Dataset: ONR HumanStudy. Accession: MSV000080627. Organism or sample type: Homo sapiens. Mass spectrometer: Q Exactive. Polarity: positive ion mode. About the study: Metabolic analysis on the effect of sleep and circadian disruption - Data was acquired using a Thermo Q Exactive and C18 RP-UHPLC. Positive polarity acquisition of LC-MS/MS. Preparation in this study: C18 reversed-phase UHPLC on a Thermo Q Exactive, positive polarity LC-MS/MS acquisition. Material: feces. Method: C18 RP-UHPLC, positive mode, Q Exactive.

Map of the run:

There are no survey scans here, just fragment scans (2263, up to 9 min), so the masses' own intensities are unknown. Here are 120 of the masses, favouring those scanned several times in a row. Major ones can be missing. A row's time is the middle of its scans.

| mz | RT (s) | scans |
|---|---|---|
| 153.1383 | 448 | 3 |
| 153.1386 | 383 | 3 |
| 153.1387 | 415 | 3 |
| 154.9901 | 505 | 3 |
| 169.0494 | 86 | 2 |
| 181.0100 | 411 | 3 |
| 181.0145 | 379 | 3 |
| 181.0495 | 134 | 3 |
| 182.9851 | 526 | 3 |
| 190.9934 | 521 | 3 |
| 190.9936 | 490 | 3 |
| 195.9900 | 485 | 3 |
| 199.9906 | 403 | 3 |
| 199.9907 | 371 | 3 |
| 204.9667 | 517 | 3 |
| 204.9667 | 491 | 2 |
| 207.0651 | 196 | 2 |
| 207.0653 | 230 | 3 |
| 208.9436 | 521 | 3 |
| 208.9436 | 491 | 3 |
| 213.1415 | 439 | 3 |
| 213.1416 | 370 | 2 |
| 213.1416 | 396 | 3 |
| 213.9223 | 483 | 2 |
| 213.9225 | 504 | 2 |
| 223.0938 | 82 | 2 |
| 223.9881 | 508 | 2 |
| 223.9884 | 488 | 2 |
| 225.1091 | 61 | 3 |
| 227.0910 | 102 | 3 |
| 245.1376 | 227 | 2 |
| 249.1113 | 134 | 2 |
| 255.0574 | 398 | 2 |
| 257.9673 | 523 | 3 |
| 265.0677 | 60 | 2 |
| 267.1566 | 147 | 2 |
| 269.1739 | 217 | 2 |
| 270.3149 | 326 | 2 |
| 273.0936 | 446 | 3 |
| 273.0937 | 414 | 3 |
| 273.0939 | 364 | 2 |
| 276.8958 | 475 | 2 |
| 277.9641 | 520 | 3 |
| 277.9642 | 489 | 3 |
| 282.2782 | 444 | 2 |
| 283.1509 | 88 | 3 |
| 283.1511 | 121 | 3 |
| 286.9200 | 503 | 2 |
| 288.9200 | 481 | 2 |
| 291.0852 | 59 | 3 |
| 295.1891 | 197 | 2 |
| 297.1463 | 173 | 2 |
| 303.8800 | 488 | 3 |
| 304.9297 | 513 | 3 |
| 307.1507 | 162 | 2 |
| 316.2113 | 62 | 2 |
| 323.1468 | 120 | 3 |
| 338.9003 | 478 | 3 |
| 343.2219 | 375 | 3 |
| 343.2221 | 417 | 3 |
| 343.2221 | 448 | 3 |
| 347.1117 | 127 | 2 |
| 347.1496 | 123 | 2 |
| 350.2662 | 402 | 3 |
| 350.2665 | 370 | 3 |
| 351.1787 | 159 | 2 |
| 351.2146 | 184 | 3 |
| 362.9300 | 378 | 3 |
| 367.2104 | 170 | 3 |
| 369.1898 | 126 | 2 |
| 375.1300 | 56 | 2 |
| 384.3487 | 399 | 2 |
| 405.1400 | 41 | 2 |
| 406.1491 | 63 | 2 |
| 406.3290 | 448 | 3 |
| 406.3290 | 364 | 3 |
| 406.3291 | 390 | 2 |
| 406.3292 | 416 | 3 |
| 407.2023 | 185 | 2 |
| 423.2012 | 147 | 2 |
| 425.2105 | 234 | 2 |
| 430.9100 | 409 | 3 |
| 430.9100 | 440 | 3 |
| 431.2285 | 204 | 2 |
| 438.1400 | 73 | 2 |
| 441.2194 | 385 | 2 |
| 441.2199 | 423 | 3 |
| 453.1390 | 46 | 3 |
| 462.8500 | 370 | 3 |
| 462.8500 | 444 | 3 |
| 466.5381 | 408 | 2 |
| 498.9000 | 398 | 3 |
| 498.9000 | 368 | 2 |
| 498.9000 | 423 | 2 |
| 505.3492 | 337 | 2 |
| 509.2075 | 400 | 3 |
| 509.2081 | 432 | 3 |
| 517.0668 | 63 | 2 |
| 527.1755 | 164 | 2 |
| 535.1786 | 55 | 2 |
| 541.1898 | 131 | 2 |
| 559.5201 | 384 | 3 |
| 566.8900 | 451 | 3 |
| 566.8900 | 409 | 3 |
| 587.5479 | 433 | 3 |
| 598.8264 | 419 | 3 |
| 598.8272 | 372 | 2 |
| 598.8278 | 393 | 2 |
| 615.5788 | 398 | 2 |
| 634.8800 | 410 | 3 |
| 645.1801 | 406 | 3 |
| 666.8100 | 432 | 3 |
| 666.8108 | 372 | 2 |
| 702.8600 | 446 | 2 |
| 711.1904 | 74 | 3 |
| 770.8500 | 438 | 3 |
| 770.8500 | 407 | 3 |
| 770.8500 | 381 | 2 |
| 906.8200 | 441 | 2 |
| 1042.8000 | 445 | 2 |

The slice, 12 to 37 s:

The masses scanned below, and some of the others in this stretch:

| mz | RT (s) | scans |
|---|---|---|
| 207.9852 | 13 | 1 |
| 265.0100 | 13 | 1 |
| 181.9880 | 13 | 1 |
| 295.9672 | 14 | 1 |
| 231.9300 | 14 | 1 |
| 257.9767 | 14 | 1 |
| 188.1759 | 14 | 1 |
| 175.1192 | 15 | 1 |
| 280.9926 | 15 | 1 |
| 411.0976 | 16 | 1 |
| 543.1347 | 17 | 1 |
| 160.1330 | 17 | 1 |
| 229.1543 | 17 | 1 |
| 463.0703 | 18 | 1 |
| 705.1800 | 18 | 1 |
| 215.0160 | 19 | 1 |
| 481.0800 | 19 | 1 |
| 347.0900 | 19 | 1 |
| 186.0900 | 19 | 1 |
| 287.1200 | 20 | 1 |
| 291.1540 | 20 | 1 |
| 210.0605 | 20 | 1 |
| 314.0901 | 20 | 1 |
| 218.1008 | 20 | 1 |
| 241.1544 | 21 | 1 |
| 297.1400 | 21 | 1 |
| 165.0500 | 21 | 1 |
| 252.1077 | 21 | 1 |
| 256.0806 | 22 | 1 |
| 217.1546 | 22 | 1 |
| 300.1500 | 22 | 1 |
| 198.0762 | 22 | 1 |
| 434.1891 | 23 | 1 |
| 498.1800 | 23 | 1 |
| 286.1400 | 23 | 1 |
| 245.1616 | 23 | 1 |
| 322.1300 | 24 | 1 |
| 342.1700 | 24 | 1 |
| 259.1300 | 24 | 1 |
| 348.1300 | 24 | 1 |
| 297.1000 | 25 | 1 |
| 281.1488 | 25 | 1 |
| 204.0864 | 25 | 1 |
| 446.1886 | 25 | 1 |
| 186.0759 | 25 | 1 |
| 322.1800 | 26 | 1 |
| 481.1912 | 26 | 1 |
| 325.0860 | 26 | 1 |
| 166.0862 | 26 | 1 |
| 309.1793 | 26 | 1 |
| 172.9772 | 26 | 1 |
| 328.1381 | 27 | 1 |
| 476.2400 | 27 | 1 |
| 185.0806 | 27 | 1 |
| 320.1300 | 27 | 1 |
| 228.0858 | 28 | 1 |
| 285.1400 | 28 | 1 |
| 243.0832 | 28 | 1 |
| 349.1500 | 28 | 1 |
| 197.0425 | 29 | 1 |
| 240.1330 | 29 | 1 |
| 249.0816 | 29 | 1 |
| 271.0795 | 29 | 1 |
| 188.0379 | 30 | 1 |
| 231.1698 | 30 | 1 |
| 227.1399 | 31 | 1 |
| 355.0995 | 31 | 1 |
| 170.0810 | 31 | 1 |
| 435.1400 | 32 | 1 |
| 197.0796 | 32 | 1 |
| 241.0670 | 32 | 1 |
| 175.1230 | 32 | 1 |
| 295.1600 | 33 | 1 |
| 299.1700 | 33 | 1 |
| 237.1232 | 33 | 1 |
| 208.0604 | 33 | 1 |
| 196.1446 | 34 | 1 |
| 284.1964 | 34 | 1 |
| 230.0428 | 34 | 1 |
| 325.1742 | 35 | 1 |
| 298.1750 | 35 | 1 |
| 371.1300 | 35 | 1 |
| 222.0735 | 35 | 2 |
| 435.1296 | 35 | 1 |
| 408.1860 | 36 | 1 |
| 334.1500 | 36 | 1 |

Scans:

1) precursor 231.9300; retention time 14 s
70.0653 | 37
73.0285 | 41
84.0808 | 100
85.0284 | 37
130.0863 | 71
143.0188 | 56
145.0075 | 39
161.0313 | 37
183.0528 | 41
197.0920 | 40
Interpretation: No annotation.

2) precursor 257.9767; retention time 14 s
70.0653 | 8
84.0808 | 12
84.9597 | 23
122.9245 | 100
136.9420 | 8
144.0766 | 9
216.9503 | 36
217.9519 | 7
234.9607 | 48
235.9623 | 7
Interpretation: Likely inorganic or metal-containing ion.

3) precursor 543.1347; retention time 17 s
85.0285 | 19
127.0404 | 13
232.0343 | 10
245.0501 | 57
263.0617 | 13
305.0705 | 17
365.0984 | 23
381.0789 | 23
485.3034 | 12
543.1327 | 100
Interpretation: By mass alone: 85.0285 C4H5O2+.

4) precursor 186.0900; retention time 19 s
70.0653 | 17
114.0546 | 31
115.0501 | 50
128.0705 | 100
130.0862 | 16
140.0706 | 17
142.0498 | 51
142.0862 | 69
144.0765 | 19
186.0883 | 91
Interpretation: C7H12N3O3+; most likely C7H11N3O3 as [M+H]+. No structure assigned.

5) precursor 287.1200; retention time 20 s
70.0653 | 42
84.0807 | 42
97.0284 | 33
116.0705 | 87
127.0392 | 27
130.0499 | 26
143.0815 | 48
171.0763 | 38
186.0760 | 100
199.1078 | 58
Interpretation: By mass alone: 130.0499 C5H8NO3+, 116.0705 C5H10NO2+, 84.0807 C5H10N+, 70.0653 C4H8N+. Possible markers: 84.0807 (lysine or pipecolate immonium), 70.0653 (proline immonium).

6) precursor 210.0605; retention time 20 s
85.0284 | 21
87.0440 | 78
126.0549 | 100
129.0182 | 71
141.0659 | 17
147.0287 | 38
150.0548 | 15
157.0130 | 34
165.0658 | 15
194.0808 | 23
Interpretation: C6H12NO7+; most likely C6H8O7 as [M+NH4]+. No structure assigned.
Structure candidates for C6H8O7 [M+NH4]+, most likely first:
- Citric acid, O=C(O)CC(O)(CC(=O)O)C(=O)O 0.48
- 3,5,6-trihydroxy-4-oxooxane-2-carboxylic acid, O=C1C(O)C(O)OC(C(=O)O)C1O 0.04
- Glucaro-1,4-lactone, O=C1OC(C(O)C(=O)O)C(O)C1O 0.04
- 2-(dioxiran-3-ylmethyl)-2-hydroxybutanedioic acid, O=C(O)CC(O)(CC1OO1)C(=O)O 0.03
- something else 0.41

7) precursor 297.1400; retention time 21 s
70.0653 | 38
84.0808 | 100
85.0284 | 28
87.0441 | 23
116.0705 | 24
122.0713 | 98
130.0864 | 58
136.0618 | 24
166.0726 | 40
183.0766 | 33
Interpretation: By mass alone: 116.0705 C5H10NO2+, 87.0441 C4H7O2+, 85.0284 C4H5O2+, 84.0808 C5H10N+, 70.0653 C4H8N+. Possible markers: 84.0808 (lysine or pipecolate immonium), 70.0653 (proline immonium).

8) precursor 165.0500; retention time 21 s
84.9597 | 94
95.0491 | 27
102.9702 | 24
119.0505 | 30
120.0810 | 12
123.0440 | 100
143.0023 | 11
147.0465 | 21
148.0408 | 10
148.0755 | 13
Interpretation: Unassigned.

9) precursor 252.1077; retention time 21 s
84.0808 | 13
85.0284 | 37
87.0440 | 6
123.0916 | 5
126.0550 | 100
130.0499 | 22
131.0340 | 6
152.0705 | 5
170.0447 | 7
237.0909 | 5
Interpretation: By mass alone: 130.0499 C5H8NO3+, 87.0440 C4H7O2+, 85.0284 C4H5O2+, 84.0808 C5H10N+. Candidate ion formulas, none certain: C9H18NO7+, score 0.51.

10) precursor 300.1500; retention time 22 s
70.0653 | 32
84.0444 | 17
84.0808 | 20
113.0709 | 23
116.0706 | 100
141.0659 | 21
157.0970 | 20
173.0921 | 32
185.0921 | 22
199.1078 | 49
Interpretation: By mass alone: 113.0709 C5H9N2O+, 84.0808 C5H10N+, 84.0444 C4H6NO+, 70.0653 C4H8N+. Possible markers: 84.0808 (lysine or pipecolate immonium), 84.0444 (glutamate or glutamine fragment), 70.0653 (proline immonium).

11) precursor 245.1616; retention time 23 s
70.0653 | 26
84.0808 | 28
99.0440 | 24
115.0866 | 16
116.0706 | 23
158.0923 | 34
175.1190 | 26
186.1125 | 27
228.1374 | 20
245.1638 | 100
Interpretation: By mass alone: 116.0706 C5H10NO2+, 115.0866 C5H11N2O+, 84.0808 C5H10N+, 70.0653 C4H8N+. Possible markers: 84.0808 (lysine or pipecolate immonium), 70.0653 (proline immonium). Candidate ion formulas, none certain: C10H21N4O3+, score 0.62. If right, neutral C10H20N4O3, [M+H]+. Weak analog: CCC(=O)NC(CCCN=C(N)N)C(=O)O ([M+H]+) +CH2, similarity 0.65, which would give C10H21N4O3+.

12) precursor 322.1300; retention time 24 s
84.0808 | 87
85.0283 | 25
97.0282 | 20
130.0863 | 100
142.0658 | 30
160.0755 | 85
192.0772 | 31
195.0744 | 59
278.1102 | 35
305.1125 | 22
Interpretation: Neutral losses: C6H12O6 to 142.0658. By mass alone: 142.0658 C10H8N+, 85.0283 C4H5O2+, 84.0808 C5H10N+. Possible markers: 84.0808 (lysine or pipecolate immonium). Candidate ion formulas, none certain: C16H20NO6+, score 0.27.

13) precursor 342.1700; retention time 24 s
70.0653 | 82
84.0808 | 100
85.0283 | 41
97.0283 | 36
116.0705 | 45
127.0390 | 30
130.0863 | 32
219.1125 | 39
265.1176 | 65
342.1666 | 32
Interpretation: By mass alone: 116.0705 C5H10NO2+, 85.0283 C4H5O2+, 84.0808 C5H10N+, 70.0653 C4H8N+. Possible markers: 84.0808 (lysine or pipecolate immonium), 70.0653 (proline immonium).

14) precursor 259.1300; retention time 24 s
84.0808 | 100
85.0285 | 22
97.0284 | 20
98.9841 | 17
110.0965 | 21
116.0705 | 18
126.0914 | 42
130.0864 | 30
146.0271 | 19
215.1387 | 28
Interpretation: C11H19N2O5+; most likely C11H18N2O5 as [M+H]+. No structure assigned. Likely class: Carboxylic acids and derivatives.

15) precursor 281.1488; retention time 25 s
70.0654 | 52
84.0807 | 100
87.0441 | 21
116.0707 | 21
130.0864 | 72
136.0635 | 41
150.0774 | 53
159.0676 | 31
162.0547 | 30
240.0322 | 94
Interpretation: By mass alone: 130.0864 C6H12NO2+, 116.0707 C5H10NO2+, 87.0441 C4H7O2+, 84.0807 C5H10N+, 70.0654 C4H8N+. Possible markers: 84.0807 (lysine or pipecolate immonium), 70.0654 (proline immonium).

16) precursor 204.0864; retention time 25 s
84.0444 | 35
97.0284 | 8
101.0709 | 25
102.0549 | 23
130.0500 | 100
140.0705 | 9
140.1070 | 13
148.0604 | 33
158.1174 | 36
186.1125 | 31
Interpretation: Tentatively 2-(propanoylamino)pentanedioic acid, CCC(=O)NC(CCC(=O)O)C(=O)O or a related isomer (C8H13NO5, [M+H]+). Likely class: Carboxylic acids and derivatives.
Structure candidates for C8H13NO5 [M+H]+, most likely first:
- 2-(propanoylamino)pentanedioic acid, CCC(=O)NC(CCC(=O)O)C(=O)O 0.40
- something else 0.60

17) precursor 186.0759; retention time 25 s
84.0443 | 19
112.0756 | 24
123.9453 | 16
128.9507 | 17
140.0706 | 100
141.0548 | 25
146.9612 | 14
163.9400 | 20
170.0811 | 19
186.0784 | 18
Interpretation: Appears at about the same time as scan 16, and together they fit one molecule, C8H13NO5, as [M+H]+ there and [M+H-H2O]+ here. That would make the ion C8H12NO4+.

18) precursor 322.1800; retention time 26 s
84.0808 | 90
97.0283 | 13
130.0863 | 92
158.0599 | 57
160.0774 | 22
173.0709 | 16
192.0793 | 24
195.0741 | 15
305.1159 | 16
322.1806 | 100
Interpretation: By mass alone: 84.0808 C5H10N+. Possible markers: 84.0808 (lysine or pipecolate immonium).

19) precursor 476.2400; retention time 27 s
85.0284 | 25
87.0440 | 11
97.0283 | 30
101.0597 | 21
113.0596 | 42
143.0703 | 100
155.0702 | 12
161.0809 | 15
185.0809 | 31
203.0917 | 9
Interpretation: By mass alone: 87.0440 C4H7O2+, 85.0284 C4H5O2+.

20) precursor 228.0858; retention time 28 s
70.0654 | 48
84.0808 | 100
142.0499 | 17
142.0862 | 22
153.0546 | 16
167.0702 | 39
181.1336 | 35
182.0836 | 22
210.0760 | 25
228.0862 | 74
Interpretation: Neutral losses: H2O to 210.0760, C2H5NO2 to 153.0546, C3H2O3 to 142.0862. Best ion formula, uncertain: C10H14NO5+.

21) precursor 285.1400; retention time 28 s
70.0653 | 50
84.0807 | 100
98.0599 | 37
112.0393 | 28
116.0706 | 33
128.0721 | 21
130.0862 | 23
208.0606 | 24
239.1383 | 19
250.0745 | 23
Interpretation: By mass alone: 84.0807 C5H10N+, 70.0653 C4H8N+. Possible markers: 84.0807 (lysine or pipecolate immonium), 70.0653 (proline immonium).

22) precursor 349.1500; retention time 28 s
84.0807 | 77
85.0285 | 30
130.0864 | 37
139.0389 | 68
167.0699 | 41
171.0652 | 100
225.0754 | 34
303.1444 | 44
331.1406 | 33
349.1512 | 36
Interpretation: Neutral losses: H2O to 331.1406, CH2O2 to 303.1444. Assigned ions: 303.1444 C15H19N4O3+, 171.0652 C8H11O4+, 167.0699 C9H11O3+, 139.0389 C7H7O3+, 130.0864 C6H12NO2+, 84.0807 C5H10N+. Best ion formula, uncertain: C16H21N4O5+.

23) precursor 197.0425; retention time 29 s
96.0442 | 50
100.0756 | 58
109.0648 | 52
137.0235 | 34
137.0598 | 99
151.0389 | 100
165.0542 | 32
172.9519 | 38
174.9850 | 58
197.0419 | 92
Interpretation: Not annotated.

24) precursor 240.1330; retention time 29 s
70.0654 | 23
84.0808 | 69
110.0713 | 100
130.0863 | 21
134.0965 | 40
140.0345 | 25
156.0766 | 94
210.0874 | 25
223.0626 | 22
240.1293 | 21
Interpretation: By mass alone: 140.0345 C6H6NO3+, 134.0965 C9H12N+, 84.0808 C5H10N+, 70.0654 C4H8N+. Possible markers: 84.0808 (lysine or pipecolate immonium), 70.0654 (proline immonium).

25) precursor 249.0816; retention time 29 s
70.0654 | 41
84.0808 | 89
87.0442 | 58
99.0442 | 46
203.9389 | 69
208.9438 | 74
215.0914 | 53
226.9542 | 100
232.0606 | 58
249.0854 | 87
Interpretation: By mass alone: 70.0654 C4H8N+. Possible markers: 70.0654 (proline immonium).

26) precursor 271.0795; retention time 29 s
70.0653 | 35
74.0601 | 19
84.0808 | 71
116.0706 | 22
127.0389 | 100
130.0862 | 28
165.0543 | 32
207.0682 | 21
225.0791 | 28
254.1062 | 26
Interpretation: By mass alone: 116.0706 C5H10NO2+, 84.0808 C5H10N+, 74.0601 C3H8NO+, 70.0653 C4H8N+. Possible markers: 84.0808 (lysine or pipecolate immonium), 70.0653 (proline immonium).

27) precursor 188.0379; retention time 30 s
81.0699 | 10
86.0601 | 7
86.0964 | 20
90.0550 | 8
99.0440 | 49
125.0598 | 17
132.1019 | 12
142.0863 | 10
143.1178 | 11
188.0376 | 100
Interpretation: By mass alone: 90.0550 C3H8NO2+, 86.0601 C4H8NO+, 81.0699 C6H9+.

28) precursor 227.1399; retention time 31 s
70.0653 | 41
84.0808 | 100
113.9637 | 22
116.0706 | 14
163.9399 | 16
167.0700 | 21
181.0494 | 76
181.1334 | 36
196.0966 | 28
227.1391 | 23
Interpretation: Fragments: 196.0966 C10H14NO3+, 181.1334 C10H17N2O+, 84.0808 C5H10N+, 70.0653 C4H8N+. C11H19N2O3+; most likely C11H18N2O3 as [M+H]+. No structure assigned.

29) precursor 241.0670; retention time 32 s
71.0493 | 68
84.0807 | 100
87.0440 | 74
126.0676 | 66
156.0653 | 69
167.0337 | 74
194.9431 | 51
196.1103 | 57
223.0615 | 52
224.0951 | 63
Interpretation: By mass alone: 87.0440 C4H7O2+.

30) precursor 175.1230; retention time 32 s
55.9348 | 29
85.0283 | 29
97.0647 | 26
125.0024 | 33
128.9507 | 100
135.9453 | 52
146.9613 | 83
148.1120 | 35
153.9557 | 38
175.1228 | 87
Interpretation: Neutral losses: HCN to 148.1120. Best ion formula, uncertain: C11H15N2+. May be an in-source fragment. Much of the strong signal is not assigned to this ion.

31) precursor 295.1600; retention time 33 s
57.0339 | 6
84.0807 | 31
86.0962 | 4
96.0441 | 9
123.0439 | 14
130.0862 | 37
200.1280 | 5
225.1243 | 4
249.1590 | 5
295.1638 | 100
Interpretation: By mass alone: 86.0962 C5H12N+, 84.0807 C5H10N+, 57.0339 C3H5O+. Possible markers: 84.0807 (lysine or pipecolate immonium).

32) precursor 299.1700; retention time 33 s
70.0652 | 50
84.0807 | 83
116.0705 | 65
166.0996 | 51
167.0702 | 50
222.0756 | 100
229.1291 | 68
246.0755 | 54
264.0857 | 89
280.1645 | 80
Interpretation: By mass alone: 116.0705 C5H10NO2+, 84.0807 C5H10N+, 70.0652 C4H8N+. Possible markers: 84.0807 (lysine or pipecolate immonium), 70.0652 (proline immonium).

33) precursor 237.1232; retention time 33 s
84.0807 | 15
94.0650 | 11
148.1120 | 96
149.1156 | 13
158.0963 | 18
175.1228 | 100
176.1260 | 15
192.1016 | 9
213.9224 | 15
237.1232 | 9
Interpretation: Fragment formulas: 175.1228 C11H15N2+, 148.1120 C10H14N+. Composition C12H17N2O3+; not identified further.
Structure candidates for C12H18N2O4 [M+H-H2O]+, most likely first:
- pyrraline, NC(CCCCn1c(C=O)ccc1CO)C(=O)O 0.25
- something else 0.75

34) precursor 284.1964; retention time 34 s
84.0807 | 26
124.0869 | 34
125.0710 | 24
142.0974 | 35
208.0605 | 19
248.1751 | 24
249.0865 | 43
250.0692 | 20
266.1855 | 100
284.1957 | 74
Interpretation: Neutral losses: H2O to 266.1855, 2 H2O to 248.1751. C14H26N3O3+; most likely C14H25N3O3 as [M+H]+. No structure assigned.
Structure candidates for C14H25N3O3 [M+H]+, most likely first:
- CCCCCC(O)CC(=O)NC(CO)Cc1cnc[nH]1 (in silico) 0.06
- O=C(CCCCCCCO)NC(CO)Cc1cnc[nH]1 (in silico) 0.03
- CCC(O)CCCCC(=O)NC(CO)Cc1cnc[nH]1 (in silico) 0.03
- something else 0.88

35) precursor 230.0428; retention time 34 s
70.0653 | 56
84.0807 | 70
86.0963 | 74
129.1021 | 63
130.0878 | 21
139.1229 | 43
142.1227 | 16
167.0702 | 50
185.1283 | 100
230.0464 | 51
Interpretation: By mass alone: 70.0653 C4H8N+. Possible markers: 70.0653 (proline immonium).

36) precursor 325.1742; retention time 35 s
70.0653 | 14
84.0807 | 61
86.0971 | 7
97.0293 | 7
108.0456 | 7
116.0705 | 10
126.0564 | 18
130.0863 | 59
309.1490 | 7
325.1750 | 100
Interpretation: Fragment formulas: 130.0863 C6H12NO2+, 116.0705 C5H10NO2+, 97.0293 C5H5O2+, 86.0971 C5H12N+, 84.0807 C5H10N+, 70.0653 C4H8N+. Best ion formula, uncertain: C16H25N2O5+.

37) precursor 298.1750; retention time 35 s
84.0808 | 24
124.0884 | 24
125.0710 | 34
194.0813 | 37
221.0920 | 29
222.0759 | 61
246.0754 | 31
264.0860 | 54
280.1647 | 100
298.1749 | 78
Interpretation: Neutral losses: H2O to 280.1647. C14H24N3O4+; most likely C14H23N3O4 as [M+H]+. No structure assigned.
Structure candidates for C14H23N3O4 [M+H]+, most likely first:
- O=C(O)CCCCCCC(=O)NC(CO)Cc1cnc[nH]1 (in silico) 0.21
- something else 0.79

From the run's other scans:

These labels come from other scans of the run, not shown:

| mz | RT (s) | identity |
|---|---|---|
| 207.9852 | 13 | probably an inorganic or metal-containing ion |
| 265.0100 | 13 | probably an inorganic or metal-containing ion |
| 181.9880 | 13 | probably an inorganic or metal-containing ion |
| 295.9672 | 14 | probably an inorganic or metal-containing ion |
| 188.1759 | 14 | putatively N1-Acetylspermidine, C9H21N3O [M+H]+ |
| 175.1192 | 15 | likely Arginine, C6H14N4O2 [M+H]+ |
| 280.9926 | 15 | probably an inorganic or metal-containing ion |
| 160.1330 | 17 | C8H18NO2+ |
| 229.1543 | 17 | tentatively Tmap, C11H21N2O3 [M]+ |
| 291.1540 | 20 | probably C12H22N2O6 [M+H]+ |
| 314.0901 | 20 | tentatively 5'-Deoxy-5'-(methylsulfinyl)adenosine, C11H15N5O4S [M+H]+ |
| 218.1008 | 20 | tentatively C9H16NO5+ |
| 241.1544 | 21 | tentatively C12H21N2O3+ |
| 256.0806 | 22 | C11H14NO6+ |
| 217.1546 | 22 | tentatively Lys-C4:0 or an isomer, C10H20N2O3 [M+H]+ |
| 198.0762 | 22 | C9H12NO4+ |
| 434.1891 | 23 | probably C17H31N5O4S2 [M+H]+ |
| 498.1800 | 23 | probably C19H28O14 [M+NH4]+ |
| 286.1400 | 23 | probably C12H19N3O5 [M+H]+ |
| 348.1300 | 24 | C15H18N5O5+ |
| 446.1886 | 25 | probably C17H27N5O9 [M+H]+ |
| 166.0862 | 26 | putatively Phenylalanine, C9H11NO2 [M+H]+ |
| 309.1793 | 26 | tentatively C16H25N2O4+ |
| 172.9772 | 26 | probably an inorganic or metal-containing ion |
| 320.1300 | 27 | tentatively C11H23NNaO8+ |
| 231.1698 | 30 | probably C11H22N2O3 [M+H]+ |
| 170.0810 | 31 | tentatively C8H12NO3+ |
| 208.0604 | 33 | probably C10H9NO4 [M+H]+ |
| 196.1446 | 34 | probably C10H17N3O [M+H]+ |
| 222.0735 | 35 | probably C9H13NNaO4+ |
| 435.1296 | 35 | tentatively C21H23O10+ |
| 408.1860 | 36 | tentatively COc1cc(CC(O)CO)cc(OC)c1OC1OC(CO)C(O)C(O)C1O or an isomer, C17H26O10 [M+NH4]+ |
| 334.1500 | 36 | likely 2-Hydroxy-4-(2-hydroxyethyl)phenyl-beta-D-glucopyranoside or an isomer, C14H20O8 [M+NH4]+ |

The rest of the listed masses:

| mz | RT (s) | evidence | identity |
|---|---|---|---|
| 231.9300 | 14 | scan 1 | unknown |
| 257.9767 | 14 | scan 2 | probably an inorganic or metal-containing ion |
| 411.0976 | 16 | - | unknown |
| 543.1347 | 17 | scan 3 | unknown |
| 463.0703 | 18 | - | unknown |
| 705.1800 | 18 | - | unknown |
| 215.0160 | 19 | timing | probably [M+Na]+ of the molecule that gives 210.0605 (C6H8O7) |
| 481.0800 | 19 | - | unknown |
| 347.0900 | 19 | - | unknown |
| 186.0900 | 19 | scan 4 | probably C7H11N3O3 [M+H]+ |
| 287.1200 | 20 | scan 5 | unknown |
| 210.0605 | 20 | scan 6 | probably C6H8O7 [M+NH4]+ |
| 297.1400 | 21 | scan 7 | unknown |
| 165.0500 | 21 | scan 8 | unknown |
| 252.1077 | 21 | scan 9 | unknown |
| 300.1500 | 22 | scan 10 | unknown |
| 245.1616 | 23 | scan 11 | unknown |
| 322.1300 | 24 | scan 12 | unknown |
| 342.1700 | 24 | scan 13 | unknown |
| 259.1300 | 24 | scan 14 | probably C11H18N2O5 [M+H]+ |
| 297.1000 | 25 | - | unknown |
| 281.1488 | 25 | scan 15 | unknown |
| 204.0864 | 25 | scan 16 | tentatively 2-(propanoylamino)pentanedioic acid or an isomer, C8H13NO5 [M+H]+ |
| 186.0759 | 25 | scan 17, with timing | probably [M+H-H2O]+ of the molecule that gives 204.0864 (tentatively 2-(propanoylamino)pentanedioic acid or an isomer) |
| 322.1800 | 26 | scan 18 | unknown |
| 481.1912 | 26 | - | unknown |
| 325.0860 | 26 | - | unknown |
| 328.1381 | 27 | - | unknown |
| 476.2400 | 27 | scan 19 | unknown |
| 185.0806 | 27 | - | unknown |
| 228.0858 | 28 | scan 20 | tentatively C10H14NO5+ |
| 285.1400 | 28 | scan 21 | unknown |
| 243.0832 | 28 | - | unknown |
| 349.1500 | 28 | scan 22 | tentatively C16H21N4O5+ |
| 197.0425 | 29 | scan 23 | unknown |
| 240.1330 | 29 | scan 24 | unknown |
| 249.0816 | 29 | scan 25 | unknown |
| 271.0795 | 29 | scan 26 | unknown |
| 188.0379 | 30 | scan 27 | unknown |
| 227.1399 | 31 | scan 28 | probably C11H18N2O3 [M+H]+ |
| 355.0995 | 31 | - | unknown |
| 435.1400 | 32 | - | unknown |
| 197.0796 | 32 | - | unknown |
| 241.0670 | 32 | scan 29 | unknown |
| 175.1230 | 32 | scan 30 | tentatively C11H15N2+ (the spectrum may be mixed) |
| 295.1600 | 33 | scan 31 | unknown |
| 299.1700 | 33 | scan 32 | unknown |
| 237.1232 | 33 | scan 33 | C12H17N2O3+ |
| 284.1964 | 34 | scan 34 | probably C14H25N3O3 [M+H]+ |
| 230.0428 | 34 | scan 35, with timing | probably [M+Na]+ of the molecule that gives 208.0604 (C10H9NO4) |
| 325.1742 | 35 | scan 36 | tentatively C16H25N2O5+ |
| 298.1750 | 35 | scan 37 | probably C14H23N3O4 [M+H]+ |
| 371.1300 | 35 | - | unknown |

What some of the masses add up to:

- At 20 s, 2 masses probably come from one molecule, C6H8O7: 210.0605 [M+NH4]+ and 215.0160 [M+Na]+.
- At 25 s, 2 masses probably come from one molecule, tentatively 2-(propanoylamino)pentanedioic acid or an isomer (C8H13NO5): 204.0864 [M+H]+ and 186.0759 [M+H-H2O]+.
- At 33 s, 2 masses probably come from one molecule, C10H9NO4: 208.0604 [M+H]+ and 230.0428 [M+Na]+.